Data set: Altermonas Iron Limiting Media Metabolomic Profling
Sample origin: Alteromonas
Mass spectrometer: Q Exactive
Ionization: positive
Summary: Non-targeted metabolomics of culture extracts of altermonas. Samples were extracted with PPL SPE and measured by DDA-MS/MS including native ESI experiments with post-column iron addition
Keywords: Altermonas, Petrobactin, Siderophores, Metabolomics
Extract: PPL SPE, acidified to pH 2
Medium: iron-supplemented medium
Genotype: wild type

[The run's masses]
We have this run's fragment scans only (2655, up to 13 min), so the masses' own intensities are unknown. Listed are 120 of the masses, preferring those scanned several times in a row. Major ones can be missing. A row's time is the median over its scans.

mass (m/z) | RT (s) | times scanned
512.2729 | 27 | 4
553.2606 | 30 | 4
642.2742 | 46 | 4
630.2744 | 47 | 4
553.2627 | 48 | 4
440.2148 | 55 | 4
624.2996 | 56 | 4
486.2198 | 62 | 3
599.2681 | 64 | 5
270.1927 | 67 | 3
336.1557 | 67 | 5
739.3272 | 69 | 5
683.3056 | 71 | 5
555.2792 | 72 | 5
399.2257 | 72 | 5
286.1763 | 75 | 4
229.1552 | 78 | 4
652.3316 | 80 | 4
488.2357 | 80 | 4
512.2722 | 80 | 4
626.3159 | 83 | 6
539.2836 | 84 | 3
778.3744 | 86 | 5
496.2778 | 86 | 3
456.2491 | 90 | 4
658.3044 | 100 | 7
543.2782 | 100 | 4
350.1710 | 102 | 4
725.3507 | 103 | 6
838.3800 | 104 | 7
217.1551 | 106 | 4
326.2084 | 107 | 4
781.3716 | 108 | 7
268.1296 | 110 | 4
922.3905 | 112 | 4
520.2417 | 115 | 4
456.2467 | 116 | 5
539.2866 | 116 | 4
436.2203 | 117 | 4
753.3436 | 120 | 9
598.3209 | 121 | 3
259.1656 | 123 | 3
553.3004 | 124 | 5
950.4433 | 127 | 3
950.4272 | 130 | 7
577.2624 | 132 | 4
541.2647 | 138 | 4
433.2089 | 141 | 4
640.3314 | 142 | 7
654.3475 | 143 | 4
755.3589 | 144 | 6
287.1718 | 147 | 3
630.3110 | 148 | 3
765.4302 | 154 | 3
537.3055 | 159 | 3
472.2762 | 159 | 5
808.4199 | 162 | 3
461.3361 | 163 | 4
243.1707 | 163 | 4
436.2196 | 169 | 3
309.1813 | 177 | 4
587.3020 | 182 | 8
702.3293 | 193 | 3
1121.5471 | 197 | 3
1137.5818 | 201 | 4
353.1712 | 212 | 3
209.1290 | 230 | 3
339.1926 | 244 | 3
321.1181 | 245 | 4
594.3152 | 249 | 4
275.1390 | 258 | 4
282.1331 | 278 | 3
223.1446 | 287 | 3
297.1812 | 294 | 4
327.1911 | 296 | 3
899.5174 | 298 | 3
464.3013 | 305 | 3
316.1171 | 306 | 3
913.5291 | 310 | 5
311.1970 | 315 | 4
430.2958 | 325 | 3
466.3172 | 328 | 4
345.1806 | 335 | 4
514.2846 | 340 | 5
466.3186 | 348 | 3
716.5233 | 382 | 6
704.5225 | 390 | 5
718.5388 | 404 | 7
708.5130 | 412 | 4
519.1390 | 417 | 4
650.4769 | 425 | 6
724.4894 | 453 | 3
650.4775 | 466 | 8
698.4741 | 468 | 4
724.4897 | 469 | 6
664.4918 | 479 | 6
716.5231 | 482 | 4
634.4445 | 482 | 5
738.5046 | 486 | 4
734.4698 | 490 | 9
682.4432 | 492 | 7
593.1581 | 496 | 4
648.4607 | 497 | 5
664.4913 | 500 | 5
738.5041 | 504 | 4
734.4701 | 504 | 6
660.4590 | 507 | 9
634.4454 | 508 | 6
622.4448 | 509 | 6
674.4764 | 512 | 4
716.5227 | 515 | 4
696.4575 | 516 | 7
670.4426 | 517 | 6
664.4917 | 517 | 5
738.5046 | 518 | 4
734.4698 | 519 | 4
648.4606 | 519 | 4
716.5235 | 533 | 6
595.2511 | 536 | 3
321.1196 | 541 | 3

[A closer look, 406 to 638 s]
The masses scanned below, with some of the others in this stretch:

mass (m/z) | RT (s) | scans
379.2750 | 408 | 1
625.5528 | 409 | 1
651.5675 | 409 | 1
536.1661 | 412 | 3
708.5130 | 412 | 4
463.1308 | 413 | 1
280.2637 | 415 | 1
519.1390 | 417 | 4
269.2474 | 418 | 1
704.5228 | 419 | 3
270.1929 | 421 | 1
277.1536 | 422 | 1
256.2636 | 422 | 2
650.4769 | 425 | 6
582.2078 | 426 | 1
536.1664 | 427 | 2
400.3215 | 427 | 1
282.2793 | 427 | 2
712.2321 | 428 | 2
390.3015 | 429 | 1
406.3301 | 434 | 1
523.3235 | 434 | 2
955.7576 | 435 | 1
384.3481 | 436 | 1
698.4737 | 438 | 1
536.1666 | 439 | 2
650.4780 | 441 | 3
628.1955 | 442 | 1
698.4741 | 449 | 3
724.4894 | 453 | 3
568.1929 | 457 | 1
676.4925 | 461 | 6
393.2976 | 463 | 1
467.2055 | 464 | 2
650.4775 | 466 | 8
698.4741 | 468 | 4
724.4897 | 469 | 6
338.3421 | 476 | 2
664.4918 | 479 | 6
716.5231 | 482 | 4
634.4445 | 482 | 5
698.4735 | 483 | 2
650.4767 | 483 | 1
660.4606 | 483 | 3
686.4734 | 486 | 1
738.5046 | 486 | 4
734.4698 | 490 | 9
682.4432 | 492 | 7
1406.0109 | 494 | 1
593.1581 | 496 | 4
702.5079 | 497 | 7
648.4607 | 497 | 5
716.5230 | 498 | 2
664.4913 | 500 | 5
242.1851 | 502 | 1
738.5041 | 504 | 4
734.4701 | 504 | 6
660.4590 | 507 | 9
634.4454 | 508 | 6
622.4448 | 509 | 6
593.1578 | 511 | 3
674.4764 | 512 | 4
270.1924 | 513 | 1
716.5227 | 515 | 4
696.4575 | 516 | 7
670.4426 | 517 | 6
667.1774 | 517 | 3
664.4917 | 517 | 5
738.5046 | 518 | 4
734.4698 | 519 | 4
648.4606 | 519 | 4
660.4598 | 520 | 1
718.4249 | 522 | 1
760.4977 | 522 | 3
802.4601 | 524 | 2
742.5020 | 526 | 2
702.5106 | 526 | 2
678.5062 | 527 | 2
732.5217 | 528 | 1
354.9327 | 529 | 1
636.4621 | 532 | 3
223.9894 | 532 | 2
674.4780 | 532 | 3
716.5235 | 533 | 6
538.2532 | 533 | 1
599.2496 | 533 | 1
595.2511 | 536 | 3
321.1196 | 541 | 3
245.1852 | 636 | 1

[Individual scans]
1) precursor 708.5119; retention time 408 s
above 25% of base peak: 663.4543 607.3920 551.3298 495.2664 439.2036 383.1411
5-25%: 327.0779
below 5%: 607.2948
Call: Mass differences fit C2H7N to 663.4543. Formula candidates: C44H71NO4P+, score 0.15.

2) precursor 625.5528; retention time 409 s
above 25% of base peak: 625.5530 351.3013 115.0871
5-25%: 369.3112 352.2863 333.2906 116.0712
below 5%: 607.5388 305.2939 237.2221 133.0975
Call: [M+H]+ of C37H72N2O5; a weak lead is CCCCCCCCCCCCCCCC(=O)OC(CCCCCCCCCCCCC)CC(=O)NC(CCCN)C(=O)O or something close to it. Class: Carboxylic acids and derivatives.
Assigned peaks: m/z 115.0871 C5H11N2O+; m/z 116.0712 C5H10NO2+; m/z 237.2221 C16H29O+; m/z 333.2906 C21H37N2O+; m/z 351.3013 C21H39N2O2+; m/z 352.2863 C21H38NO3+; m/z 369.3112 C21H41N2O3+; m/z 625.5530 precursor
Chance of each structure for C37H72N2O5 [M+H]+: 0.42 CCCCCCCCCCCCCCCC(=O)OC(CCCCCCCCCCCCC)CC(=O)NC(CCCN)C(=O)O; 0.04 CCCCCCCCCCCCCCCC(=O)OC(CCCCCCCC)CCCCCCC(=O)NC(CCCN)C(=O)O; 0.54 something else

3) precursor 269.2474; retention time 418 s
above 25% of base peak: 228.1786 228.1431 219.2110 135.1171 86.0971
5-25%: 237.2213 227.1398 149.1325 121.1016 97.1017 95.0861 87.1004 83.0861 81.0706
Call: Mass differences fit CH4O to 237.2213. By mass alone: 97.1017 C7H13+, 95.0861 C7H11+, 83.0861 C6H11+, 81.0706 C6H9+.

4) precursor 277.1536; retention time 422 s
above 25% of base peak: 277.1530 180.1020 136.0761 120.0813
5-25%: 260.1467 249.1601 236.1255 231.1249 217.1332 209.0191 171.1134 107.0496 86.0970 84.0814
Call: Mass differences fit CO to 249.1601. By mass alone: 171.1134 C8H15N2O2+, 136.0761 C8H10NO+, 120.0813 C8H10N+, 107.0496 C7H7O+, 86.0970 C5H12N+, 84.0814 C5H10N+. Formula candidates: C15H21N2O3+, score 0.37. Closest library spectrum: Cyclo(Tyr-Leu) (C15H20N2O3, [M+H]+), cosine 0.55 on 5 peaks; too weak to name it.

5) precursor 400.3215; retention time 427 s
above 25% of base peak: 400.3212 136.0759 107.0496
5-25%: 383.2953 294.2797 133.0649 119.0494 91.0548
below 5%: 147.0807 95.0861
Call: The ion is C26H42NO2+.
Assigned peaks: m/z 91.0548 C7H7+; m/z 107.0496 C7H7O+; m/z 119.0494 C8H7O+; m/z 133.0649 C9H9O+; m/z 136.0759 C8H10NO+; m/z 147.0807 C10H11O+; m/z 294.2797 C19H36NO+ (loss of C7H6O); m/z 383.2953 C26H39O2+ (loss of NH3); m/z 400.3212 precursor

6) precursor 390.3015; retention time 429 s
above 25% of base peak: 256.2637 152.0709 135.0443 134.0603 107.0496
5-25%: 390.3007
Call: The ion is C24H40NO3+.
Assigned peaks: m/z 107.0496 C7H7O+; m/z 134.0603 C8H8NO+; m/z 135.0443 C8H7O2+; m/z 152.0709 C8H10NO2+; m/z 256.2637 C16H34NO+ (loss of C8H6O2); m/z 390.3007 precursor
Chance of each structure: 0.20 CCCCCCCCCCCCCCCC(=O)NCC(O)c1ccc(O)c(O)c1 as [M+H-H2O]+ (in silico); 0.03 N-(1-hydroxy-2-oxo-2-phenylethyl)hexadecanamide, CCCCCCCCCCCCCCCC(=O)NC(O)C(=O)c1ccccc1 as [M+H]+; 0.77 something else

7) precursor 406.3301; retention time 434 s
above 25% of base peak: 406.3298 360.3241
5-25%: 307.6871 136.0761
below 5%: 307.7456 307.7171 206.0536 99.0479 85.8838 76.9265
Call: Ion formula probably C23H45NNaO3+.
Assigned peaks: m/z 136.0761 C8H10NO+; m/z 360.3241 C22H43NNaO+ (loss of CH2O2); m/z 406.3298 precursor

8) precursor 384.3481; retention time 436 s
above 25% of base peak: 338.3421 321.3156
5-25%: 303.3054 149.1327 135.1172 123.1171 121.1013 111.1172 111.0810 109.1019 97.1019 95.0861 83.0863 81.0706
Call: Likely formula C23H45NO3 ([M+H]+, ion C23H46NO3+).
Assigned peaks: m/z 81.0706 C6H9+; m/z 83.0863 C6H11+; m/z 95.0861 C7H11+; m/z 97.1019 C7H13+; m/z 109.1019 C8H13+; m/z 111.0810 C7H11O+; m/z 111.1172 C8H15+; m/z 121.1013 C9H13+; m/z 123.1171 C9H15+; m/z 135.1172 C10H15+; m/z 149.1327 C11H17+; m/z 303.3054 C22H39+; m/z 321.3156 C22H41O+ (loss of CH5NO2); m/z 338.3421 C22H44NO+ (loss of CH2O2)
Chance of each structure for C23H45NO3 [M+H]+: 0.14 23-amino-23-oxotricosanoic acid, NC(=O)CCCCCCCCCCCCCCCCCCCCCC(=O)O; 0.86 something else

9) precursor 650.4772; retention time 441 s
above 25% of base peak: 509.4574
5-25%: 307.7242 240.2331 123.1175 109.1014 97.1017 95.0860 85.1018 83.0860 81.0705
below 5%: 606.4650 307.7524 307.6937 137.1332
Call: Fragments are those of a phosphatidylethanolamine. Mass fits PE 29:0, C34H68NO8P, as [M+H]+. Only the total of carbons and double bonds is known.
Assigned peaks: m/z 81.0705 C6H9+; m/z 83.0860 C6H11+; m/z 85.1018 C6H13+; m/z 95.0860 C7H11+; m/z 97.1017 C7H13+; m/z 109.1014 C8H13+; m/z 123.1175 C9H15+; m/z 137.1332 C10H17+; m/z 240.2331 C15H30NO+; m/z 509.4574 C32H61O4+ (loss of C2H8NO4P)

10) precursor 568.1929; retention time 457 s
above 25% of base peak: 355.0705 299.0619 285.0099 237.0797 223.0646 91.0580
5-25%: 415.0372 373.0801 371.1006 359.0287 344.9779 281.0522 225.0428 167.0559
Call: Likely siloxane background ion.

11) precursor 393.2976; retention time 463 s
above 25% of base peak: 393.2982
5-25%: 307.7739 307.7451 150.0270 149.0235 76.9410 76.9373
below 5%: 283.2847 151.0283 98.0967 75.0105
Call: The ion is C22H42NaO4+. This ion alone may not settle the call.

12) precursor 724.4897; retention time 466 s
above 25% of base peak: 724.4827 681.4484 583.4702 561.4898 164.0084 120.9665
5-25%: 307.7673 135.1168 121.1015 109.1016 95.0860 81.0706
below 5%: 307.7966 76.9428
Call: Likely formula C38H72NO8P ([M+Na]+, ion C38H72NNaO8P+).
Assigned peaks: m/z 81.0706 C6H9+; m/z 95.0860 C7H11+; m/z 109.1016 C8H13+; m/z 121.1015 C9H13+; m/z 135.1168 C10H15+; m/z 164.0084 C2H8NNaO4P+; m/z 561.4898 C36H65O4+ (loss of C2H7NNaO4P); m/z 583.4702 C36H64NaO4+ (loss of C2H8NO4P); m/z 681.4484 C36H67NaO8P+ (loss of C2H5N); m/z 724.4827 precursor

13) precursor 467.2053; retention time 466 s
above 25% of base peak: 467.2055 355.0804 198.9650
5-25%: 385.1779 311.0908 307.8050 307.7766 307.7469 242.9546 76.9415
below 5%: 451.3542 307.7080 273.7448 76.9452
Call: Formula candidates: C20H36O10P+, score 0.24.

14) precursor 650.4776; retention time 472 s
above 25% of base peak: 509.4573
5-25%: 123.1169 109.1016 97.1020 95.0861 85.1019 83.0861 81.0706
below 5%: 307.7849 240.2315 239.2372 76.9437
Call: Level 3: PE 29:0 | C34H68NO8P | [M+H]+.
Assigned peaks: m/z 81.0706 C6H9+; m/z 83.0861 C6H11+; m/z 85.1019 C6H13+; m/z 95.0861 C7H11+; m/z 97.1020 C7H13+; m/z 109.1016 C8H13+; m/z 123.1169 C9H15+; m/z 509.4573 C32H61O4+ (loss of C2H8NO4P)

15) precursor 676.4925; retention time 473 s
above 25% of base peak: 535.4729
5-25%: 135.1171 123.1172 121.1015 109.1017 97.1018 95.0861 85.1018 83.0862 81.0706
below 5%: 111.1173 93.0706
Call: [M+H]+ of PE 31:1, C36H70NO8P (rule-based lipid annotation).
Assigned peaks: m/z 81.0706 C6H9+; m/z 83.0862 C6H11+; m/z 85.1018 C6H13+; m/z 93.0706 C7H9+; m/z 95.0861 C7H11+; m/z 97.1018 C7H13+; m/z 109.1017 C8H13+; m/z 121.1015 C9H13+; m/z 123.1172 C9H15+; m/z 135.1171 C10H15+; m/z 535.4729 C34H63O4+ (loss of C2H8NO4P)

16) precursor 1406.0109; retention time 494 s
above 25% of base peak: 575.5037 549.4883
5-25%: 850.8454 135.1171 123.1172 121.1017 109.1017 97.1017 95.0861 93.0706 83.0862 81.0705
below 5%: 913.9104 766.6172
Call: By mass alone: 135.1171 C10H15+, 123.1172 C9H15+, 121.1017 C9H13+, 109.1017 C8H13+, 97.1017 C7H13+, 95.0861 C7H11+, 93.0706 C7H9+, 83.0862 C6H11+, 81.0705 C6H9+.

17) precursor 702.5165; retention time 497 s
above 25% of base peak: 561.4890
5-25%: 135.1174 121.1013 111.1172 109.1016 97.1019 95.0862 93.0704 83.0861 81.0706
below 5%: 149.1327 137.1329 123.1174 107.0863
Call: Formula candidates: C38H72NO10+, score 0.77. Under C38H72NO10+: fragments: 561.4890 C36H65O4+, 135.1174 C10H15+, 123.1174 C9H15+, 121.1013 C9H13+, 111.1172 C8H15+, 109.1016 C8H13+, 97.1019 C7H13+, 95.0862 C7H11+, 93.0704 C7H9+, 83.0861 C6H11+, 81.0706 C6H9+.

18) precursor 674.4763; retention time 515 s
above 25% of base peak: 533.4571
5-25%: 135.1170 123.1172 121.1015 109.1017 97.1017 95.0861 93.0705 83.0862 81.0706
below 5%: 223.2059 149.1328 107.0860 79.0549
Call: Lipid: PE 31:2 (C36H68NO8P, [M+H]+).
Assigned peaks: m/z 81.0706 C6H9+; m/z 83.0862 C6H11+; m/z 93.0705 C7H9+; m/z 95.0861 C7H11+; m/z 97.1017 C7H13+; m/z 107.0860 C8H11+; m/z 109.1017 C8H13+; m/z 121.1015 C9H13+; m/z 123.1172 C9H15+; m/z 135.1170 C10H15+; m/z 149.1328 C11H17+; m/z 533.4571 C34H61O4+ (loss of C2H8NO4P)

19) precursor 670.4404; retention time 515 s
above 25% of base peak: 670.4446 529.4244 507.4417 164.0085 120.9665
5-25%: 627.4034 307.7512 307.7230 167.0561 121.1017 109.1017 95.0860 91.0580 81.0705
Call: [M+Na]+ of PE 29:1, C34H66NO8P.
Assigned peaks: m/z 81.0705 C6H9+; m/z 95.0860 C7H11+; m/z 109.1017 C8H13+; m/z 121.1017 C9H13+; m/z 164.0085 C2H8NNaO4P+; m/z 529.4244 C32H58NaO4+ (loss of C2H8NO4P); m/z 627.4034 C32H61NaO8P+ (loss of C2H5N); m/z 670.4446 precursor

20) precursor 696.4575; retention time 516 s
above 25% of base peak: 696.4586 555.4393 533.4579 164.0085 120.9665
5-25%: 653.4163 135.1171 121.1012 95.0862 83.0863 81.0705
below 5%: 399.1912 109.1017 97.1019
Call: Appears at about the same time as scan 18, and together they fit one molecule, C36H68NO8P, as [M+H]+ there and [M+Na]+ here. That would make the ion C36H68NNaO8P+.
Assigned peaks: m/z 81.0705 C6H9+; m/z 83.0863 C6H11+; m/z 95.0862 C7H11+; m/z 97.1019 C7H13+; m/z 109.1017 C8H13+; m/z 121.1012 C9H13+; m/z 135.1171 C10H15+; m/z 164.0085 C2H8NNaO4P+; m/z 399.1912 C18H33NaO6P+; m/z 533.4579 C34H61O4+ (loss of C2H7NNaO4P); m/z 555.4393 C34H60NaO4+ (loss of C2H8NO4P); m/z 653.4163 C34H63NaO8P+ (loss of C2H5N); m/z 696.4586 precursor

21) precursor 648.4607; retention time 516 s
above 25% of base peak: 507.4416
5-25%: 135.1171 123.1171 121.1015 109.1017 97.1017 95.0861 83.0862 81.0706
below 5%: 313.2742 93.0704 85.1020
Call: Appears at about the same time as scan 19, and together they fit one molecule, C34H66NO8P, as [M+Na]+ there and [M+H]+ here. [M+H]+ of PE 29:1, C34H66NO8P (rule-based lipid annotation).
Assigned peaks: m/z 81.0706 C6H9+; m/z 83.0862 C6H11+; m/z 95.0861 C7H11+; m/z 97.1017 C7H13+; m/z 109.1017 C8H13+; m/z 121.1015 C9H13+; m/z 123.1171 C9H15+; m/z 135.1171 C10H15+; m/z 507.4416 C32H59O4+ (loss of C2H8NO4P)

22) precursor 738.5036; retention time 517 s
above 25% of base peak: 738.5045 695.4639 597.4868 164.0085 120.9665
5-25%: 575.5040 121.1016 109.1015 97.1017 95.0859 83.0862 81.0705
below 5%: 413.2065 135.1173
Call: Likely formula C39H74NO8P ([M+Na]+, ion C39H74NNaO8P+). Class: Glycerophospholipids.
Assigned peaks: m/z 81.0705 C6H9+; m/z 83.0862 C6H11+; m/z 95.0859 C7H11+; m/z 97.1017 C7H13+; m/z 109.1015 C8H13+; m/z 121.1016 C9H13+; m/z 135.1173 C10H15+; m/z 164.0085 C2H8NNaO4P+; m/z 413.2065 C19H35NaO6P+; m/z 695.4639 C37H69NaO8P+ (loss of C2H5N); m/z 738.5045 precursor

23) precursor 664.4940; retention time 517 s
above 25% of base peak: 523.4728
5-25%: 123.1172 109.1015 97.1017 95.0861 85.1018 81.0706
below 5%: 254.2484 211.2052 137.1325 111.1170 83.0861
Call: Fragments are those of a phosphatidylethanolamine. Mass fits PE 30:0, C35H70NO8P, as [M+H]+. Only the total of carbons and double bonds is known.
Assigned peaks: m/z 81.0706 C6H9+; m/z 83.0861 C6H11+; m/z 85.1018 C6H13+; m/z 95.0861 C7H11+; m/z 97.1017 C7H13+; m/z 109.1015 C8H13+; m/z 123.1172 C9H15+; m/z 523.4728 C33H63O4+ (loss of C2H8NO4P)

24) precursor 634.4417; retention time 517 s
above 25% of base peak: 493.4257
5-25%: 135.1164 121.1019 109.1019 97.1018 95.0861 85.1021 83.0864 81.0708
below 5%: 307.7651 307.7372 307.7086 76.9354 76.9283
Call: phosphatidylethanolamine; PE 28:1; C33H64NO8P; [M+H]+. Only the total of carbons and double bonds is known.
Assigned peaks: m/z 81.0708 C6H9+; m/z 83.0864 C6H11+; m/z 85.1021 C6H13+; m/z 95.0861 C7H11+; m/z 97.1018 C7H13+; m/z 109.1019 C8H13+; m/z 121.1019 C9H13+; m/z 135.1164 C10H15+; m/z 493.4257 C31H57O4+ (loss of C2H8NO4P)

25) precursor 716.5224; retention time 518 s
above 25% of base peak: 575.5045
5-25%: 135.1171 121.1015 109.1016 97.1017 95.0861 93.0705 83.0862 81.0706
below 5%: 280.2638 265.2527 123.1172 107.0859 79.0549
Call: Elutes with scan 22, and together they fit one molecule, C39H74NO8P, as [M+Na]+ there and [M+H]+ here. Fragments are those of a phosphatidylethanolamine. Mass fits PE 34:2, C39H74NO8P, as [M+H]+.
Assigned peaks: m/z 81.0706 C6H9+; m/z 83.0862 C6H11+; m/z 93.0705 C7H9+; m/z 95.0861 C7H11+; m/z 97.1017 C7H13+; m/z 107.0859 C8H11+; m/z 109.1016 C8H13+; m/z 121.1015 C9H13+; m/z 123.1172 C9H15+; m/z 135.1171 C10H15+; m/z 280.2638 C18H34NO+; m/z 575.5045 C37H67O4+ (loss of C2H8NO4P)

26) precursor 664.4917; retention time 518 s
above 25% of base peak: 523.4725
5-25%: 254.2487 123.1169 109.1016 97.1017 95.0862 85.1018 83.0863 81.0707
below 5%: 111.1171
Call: Level 3: PE 30:0 | C35H70NO8P | [M+H]+. Only the total of carbons and double bonds is known.
Assigned peaks: m/z 81.0707 C6H9+; m/z 83.0863 C6H11+; m/z 85.1018 C6H13+; m/z 95.0862 C7H11+; m/z 97.1017 C7H13+; m/z 109.1016 C8H13+; m/z 123.1169 C9H15+; m/z 254.2487 C16H32NO+; m/z 523.4725 C33H63O4+ (loss of C2H8NO4P)

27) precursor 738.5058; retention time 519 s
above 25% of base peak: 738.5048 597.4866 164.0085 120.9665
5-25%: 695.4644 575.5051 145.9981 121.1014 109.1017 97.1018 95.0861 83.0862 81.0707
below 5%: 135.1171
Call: Appears at about the same time as scan 25, and the two masses fit one molecule, C39H74NO8P, as [M+H]+ there and [M+Na]+ here. So this ion is probably C39H74NNaO8P+.
Assigned peaks: m/z 81.0707 C6H9+; m/z 83.0862 C6H11+; m/z 95.0861 C7H11+; m/z 97.1018 C7H13+; m/z 109.1017 C8H13+; m/z 121.1014 C9H13+; m/z 135.1171 C10H15+; m/z 145.9981 C2H6NNaO3P+; m/z 164.0085 C2H8NNaO4P+; m/z 575.5051 C37H67O4+ (loss of C2H7NNaO4P); m/z 597.4866 C37H66NaO4+ (loss of C2H8NO4P); m/z 695.4644 C37H69NaO8P+ (loss of C2H5N); m/z 738.5048 precursor

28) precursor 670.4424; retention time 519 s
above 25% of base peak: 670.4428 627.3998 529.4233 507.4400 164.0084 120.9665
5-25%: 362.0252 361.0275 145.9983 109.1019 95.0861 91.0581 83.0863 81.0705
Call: [M+Na]+ of PE 29:1, C34H66NO8P.
Assigned peaks: m/z 81.0705 C6H9+; m/z 83.0863 C6H11+; m/z 95.0861 C7H11+; m/z 109.1019 C8H13+; m/z 145.9983 C2H6NNaO3P+; m/z 164.0084 C2H8NNaO4P+; m/z 529.4233 C32H58NaO4+ (loss of C2H8NO4P); m/z 627.3998 C32H61NaO8P+ (loss of C2H5N); m/z 670.4428 precursor

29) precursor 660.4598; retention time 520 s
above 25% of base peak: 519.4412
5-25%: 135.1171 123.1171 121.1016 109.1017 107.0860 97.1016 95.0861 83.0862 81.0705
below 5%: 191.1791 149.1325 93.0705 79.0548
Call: Level 3: PE 30:2 | C35H66NO8P | [M+H]+.
Assigned peaks: m/z 81.0705 C6H9+; m/z 83.0862 C6H11+; m/z 93.0705 C7H9+; m/z 95.0861 C7H11+; m/z 97.1016 C7H13+; m/z 107.0860 C8H11+; m/z 109.1017 C8H13+; m/z 121.1016 C9H13+; m/z 123.1171 C9H15+; m/z 135.1171 C10H15+; m/z 191.1791 C14H23+; m/z 519.4412 C33H59O4+ (loss of C2H8NO4P)

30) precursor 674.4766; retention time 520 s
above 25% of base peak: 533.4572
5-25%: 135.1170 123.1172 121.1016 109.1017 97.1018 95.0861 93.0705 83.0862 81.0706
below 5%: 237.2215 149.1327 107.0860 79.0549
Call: [M+H]+ of PE 31:2, C36H68NO8P (rule-based lipid annotation). Only the total of carbons and double bonds is known.
Assigned peaks: m/z 81.0706 C6H9+; m/z 83.0862 C6H11+; m/z 93.0705 C7H9+; m/z 95.0861 C7H11+; m/z 97.1018 C7H13+; m/z 107.0860 C8H11+; m/z 109.1017 C8H13+; m/z 121.1016 C9H13+; m/z 123.1172 C9H15+; m/z 135.1170 C10H15+; m/z 149.1327 C11H17+; m/z 237.2215 C16H29O+; m/z 533.4572 C34H61O4+ (loss of C2H8NO4P)

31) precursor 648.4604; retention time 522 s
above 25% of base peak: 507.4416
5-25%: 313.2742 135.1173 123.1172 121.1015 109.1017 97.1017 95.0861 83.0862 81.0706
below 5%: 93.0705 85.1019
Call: Appears at about the same time as scan 19, and the two masses fit one molecule, C34H66NO8P, as [M+Na]+ there and [M+H]+ here. Fragments are those of a phosphatidylethanolamine. Mass fits PE 29:1, C34H66NO8P, as [M+H]+.
Assigned peaks: m/z 81.0706 C6H9+; m/z 83.0862 C6H11+; m/z 85.1019 C6H13+; m/z 95.0861 C7H11+; m/z 97.1017 C7H13+; m/z 109.1017 C8H13+; m/z 121.1015 C9H13+; m/z 123.1172 C9H15+; m/z 135.1173 C10H15+; m/z 313.2742 C19H37O3+; m/z 507.4416 C32H59O4+ (loss of C2H8NO4P)

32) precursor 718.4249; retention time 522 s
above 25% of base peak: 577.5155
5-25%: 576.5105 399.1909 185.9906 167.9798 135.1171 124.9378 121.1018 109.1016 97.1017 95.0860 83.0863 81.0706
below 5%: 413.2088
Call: By mass alone: 135.1171 C10H15+, 121.1018 C9H13+, 109.1016 C8H13+, 97.1017 C7H13+, 95.0860 C7H11+, 83.0863 C6H11+, 81.0706 C6H9+.

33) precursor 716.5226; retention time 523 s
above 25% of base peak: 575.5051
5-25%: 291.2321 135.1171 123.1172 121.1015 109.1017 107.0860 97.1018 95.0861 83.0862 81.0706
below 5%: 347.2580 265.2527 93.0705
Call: Elutes with scan 22, and together they fit one molecule, C39H74NO8P, as [M+Na]+ there and [M+H]+ here. Level 3: PE 34:2 | C39H74NO8P | [M+H]+.
Assigned peaks: m/z 81.0706 C6H9+; m/z 83.0862 C6H11+; m/z 93.0705 C7H9+; m/z 95.0861 C7H11+; m/z 97.1018 C7H13+; m/z 107.0860 C8H11+; m/z 109.1017 C8H13+; m/z 121.1015 C9H13+; m/z 123.1172 C9H15+; m/z 135.1171 C10H15+; m/z 265.2527 C18H33O+; m/z 291.2321 C19H31O2+; m/z 347.2580 C22H35O3+; m/z 575.5051 C37H67O4+ (loss of C2H8NO4P)

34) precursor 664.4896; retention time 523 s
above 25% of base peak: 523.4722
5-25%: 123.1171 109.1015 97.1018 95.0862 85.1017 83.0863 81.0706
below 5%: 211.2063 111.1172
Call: [M+H]+ of PE 30:0, C35H70NO8P (rule-based lipid annotation).
Assigned peaks: m/z 81.0706 C6H9+; m/z 83.0863 C6H11+; m/z 85.1017 C6H13+; m/z 95.0862 C7H11+; m/z 97.1018 C7H13+; m/z 109.1015 C8H13+; m/z 123.1171 C9H15+; m/z 523.4722 C33H63O4+ (loss of C2H8NO4P)

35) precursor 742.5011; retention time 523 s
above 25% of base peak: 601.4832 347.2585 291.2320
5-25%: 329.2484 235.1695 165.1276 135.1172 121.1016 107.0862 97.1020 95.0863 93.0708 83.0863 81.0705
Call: Mass differences fit C2H8NO4P to 601.4832. Formula candidates: C40H73NO9P+, score 0.52. Top candidate: [M+H]+ of C40H72NO9P. Under C40H73NO9P+: assigned product ions: 601.4832 C38H65O5+, 347.2585 C22H35O3+, 329.2484 C22H33O2+, 291.2320 C19H31O2+, 235.1695 C15H23O2+, 165.1276 C11H17O+, 135.1172 C10H15+, 121.1016 C9H13+, 107.0862 C8H11+, 97.1020 C7H13+, 95.0863 C7H11+, 93.0708 C7H9+, 83.0863 C6H11+, 81.0705 C6H9+.

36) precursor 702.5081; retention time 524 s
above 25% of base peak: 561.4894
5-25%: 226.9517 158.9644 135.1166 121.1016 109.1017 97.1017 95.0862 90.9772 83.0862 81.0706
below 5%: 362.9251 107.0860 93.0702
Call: Fragments are those of a phosphatidylethanolamine. Mass fits PE 33:2, C38H72NO8P, as [M+H]+.
Assigned peaks: m/z 81.0706 C6H9+; m/z 83.0862 C6H11+; m/z 93.0702 C7H9+; m/z 95.0862 C7H11+; m/z 97.1017 C7H13+; m/z 107.0860 C8H11+; m/z 109.1017 C8H13+; m/z 121.1016 C9H13+; m/z 135.1166 C10H15+; m/z 561.4894 C36H65O4+ (loss of C2H8NO4P)

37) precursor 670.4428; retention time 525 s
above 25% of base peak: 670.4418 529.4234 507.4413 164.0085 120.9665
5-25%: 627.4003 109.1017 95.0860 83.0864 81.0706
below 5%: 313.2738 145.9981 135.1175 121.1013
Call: [M+Na]+ of PE 29:1, C34H66NO8P.
Assigned peaks: m/z 81.0706 C6H9+; m/z 83.0864 C6H11+; m/z 95.0860 C7H11+; m/z 109.1017 C8H13+; m/z 121.1013 C9H13+; m/z 164.0085 C2H8NNaO4P+; m/z 313.2738 C19H37O3+; m/z 529.4234 C32H58NaO4+ (loss of C2H8NO4P); m/z 627.4003 C32H61NaO8P+ (loss of C2H5N); m/z 670.4418 precursor

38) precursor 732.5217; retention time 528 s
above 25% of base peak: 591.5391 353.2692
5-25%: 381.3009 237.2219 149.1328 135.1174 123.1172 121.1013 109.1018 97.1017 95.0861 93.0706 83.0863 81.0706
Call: By mass alone: 149.1328 C11H17+, 135.1174 C10H15+, 123.1172 C9H15+, 121.1013 C9H13+, 109.1018 C8H13+, 97.1017 C7H13+, 95.0861 C7H11+, 93.0706 C7H9+, 83.0863 C6H11+, 81.0706 C6H9+. Formula candidates: C46H70NO6+, score 0.30.

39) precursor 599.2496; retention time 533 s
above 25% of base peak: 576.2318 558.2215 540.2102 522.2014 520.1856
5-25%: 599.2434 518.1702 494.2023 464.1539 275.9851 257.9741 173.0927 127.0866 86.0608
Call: By mass alone: 173.0927 C7H13N2O3+, 86.0608 C4H8NO+.

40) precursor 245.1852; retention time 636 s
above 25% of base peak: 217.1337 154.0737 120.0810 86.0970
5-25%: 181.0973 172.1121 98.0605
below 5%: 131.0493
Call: Likely formula C12H24N2O3 ([M+H]+, ion C12H25N2O3+). Class: Carboxylic acids and derivatives. A better scan would help confirm this.
Assigned peaks: m/z 86.0970 C5H12N+ (loss of C7H13NO3); m/z 98.0605 C5H8NO+ (loss of C7H17NO2); m/z 120.0810 C8H10N+; m/z 131.0493 C9H7O+

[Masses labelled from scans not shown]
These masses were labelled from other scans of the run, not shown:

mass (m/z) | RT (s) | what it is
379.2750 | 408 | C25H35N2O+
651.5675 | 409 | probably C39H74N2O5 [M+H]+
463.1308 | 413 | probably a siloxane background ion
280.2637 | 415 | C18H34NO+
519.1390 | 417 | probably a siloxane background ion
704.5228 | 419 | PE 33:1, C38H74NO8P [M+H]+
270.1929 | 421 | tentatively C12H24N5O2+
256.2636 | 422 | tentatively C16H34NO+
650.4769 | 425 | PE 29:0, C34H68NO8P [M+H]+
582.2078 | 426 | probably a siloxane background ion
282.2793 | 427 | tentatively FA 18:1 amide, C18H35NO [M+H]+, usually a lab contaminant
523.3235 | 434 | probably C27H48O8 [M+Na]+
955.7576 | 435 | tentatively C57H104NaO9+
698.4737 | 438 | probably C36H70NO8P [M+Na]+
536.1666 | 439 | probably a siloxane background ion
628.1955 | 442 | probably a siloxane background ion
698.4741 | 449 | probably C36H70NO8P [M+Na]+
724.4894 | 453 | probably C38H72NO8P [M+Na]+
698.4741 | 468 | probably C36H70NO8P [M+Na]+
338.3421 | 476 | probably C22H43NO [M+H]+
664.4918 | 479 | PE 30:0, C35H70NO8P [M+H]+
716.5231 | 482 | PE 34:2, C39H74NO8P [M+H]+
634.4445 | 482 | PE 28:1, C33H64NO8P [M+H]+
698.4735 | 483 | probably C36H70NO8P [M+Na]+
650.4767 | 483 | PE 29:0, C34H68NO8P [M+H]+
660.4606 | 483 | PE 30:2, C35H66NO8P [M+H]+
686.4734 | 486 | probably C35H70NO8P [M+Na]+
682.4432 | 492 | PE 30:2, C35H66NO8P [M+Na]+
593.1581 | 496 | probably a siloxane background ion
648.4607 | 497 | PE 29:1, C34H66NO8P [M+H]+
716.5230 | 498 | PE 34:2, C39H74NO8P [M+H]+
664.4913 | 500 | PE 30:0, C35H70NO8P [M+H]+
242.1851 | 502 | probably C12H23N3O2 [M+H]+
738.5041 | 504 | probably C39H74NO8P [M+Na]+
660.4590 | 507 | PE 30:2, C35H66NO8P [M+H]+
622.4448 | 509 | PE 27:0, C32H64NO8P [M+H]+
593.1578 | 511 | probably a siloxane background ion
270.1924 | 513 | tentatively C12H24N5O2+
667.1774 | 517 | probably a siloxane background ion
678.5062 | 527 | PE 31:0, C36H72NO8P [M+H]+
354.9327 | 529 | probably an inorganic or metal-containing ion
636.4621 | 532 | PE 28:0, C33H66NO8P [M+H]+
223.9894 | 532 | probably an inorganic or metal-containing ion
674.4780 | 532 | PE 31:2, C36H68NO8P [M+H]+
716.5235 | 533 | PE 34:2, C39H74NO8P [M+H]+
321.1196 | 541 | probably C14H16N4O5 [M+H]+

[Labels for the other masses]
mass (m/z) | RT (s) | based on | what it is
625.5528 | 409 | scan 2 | tentatively CCCCCCCCCCCCCCCC(=O)OC(CCCCCCCCCCCCC)CC(=O)NC(CCCN)C(=O)O or an isomer, C37H72N2O5 [M+H]+
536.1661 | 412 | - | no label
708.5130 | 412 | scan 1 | no label
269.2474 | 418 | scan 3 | no label
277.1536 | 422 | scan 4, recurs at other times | no label (perhaps background, or a peak's tail)
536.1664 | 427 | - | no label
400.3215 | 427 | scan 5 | C26H42NO2+
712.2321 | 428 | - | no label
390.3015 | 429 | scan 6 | C24H40NO3+
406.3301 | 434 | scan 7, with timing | probably [M+Na]+ of the molecule that gives 384.3481 (C23H45NO3)
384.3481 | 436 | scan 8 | probably C23H45NO3 [M+H]+
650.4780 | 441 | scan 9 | PE 29:0, C34H68NO8P [M+H]+
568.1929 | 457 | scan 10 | probably a siloxane background ion
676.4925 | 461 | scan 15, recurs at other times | PE 31:1, C36H70NO8P [M+H]+ (perhaps background, or a peak's tail)
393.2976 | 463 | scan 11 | probably C22H42NaO4+
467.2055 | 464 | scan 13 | no label
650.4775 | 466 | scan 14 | PE 29:0, C34H68NO8P [M+H]+
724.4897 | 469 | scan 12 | probably C38H72NO8P [M+Na]+
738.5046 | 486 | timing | probably [M+Na]+ of the molecule that gives 716.5231 (PE 34:2)
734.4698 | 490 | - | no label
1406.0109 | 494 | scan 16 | no label
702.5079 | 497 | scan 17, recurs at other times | no label (perhaps background, or a peak's tail)
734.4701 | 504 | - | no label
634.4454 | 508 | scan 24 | PE 28:1, C33H64NO8P [M+H]+
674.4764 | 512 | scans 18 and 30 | PE 31:2, C36H68NO8P [M+H]+
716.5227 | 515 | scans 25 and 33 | PE 34:2, C39H74NO8P [M+H]+
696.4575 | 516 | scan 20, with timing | probably [M+Na]+ of the molecule that gives 674.4764 (PE 31:2)
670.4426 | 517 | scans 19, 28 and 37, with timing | probably [M+Na]+ of the molecule that gives 648.4606 (PE 29:1)
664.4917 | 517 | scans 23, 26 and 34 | PE 30:0, C35H70NO8P [M+H]+
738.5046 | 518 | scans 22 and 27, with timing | probably [M+Na]+ of the molecule that gives 716.5227 (PE 34:2)
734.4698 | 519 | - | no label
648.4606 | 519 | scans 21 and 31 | PE 29:1, C34H66NO8P [M+H]+
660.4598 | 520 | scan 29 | PE 30:2, C35H66NO8P [M+H]+
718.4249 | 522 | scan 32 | no label
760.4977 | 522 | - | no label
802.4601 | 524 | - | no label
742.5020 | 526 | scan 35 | no label
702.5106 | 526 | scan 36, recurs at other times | PE 33:2, C38H72NO8P [M+H]+ (perhaps background, or a peak's tail)
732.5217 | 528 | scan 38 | no label
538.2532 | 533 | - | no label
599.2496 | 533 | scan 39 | no label
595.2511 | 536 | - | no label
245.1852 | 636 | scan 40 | probably C12H24N2O3 [M+H]+

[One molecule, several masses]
- At 436 s, 2 masses probably come from one molecule, C23H45NO3: 384.3481 [M+H]+ and 406.3301 [M+Na]+.
- At 482 s, 2 masses probably come from one molecule, PE 34:2 (C39H74NO8P): 716.5231 [M+H]+ and 738.5046 [M+Na]+.
- At 512 s, 2 masses probably come from one molecule, PE 31:2 (C36H68NO8P): 674.4764 [M+H]+ and 696.4575 [M+Na]+.
- At 515 s, 2 masses probably come from one molecule, PE 34:2 (C39H74NO8P): 716.5227 [M+H]+ and 738.5046 [M+Na]+.
- At 519 s, 2 masses probably come from one molecule, PE 29:1 (C34H66NO8P): 648.4606 [M+H]+ and 670.4426 [M+Na]+.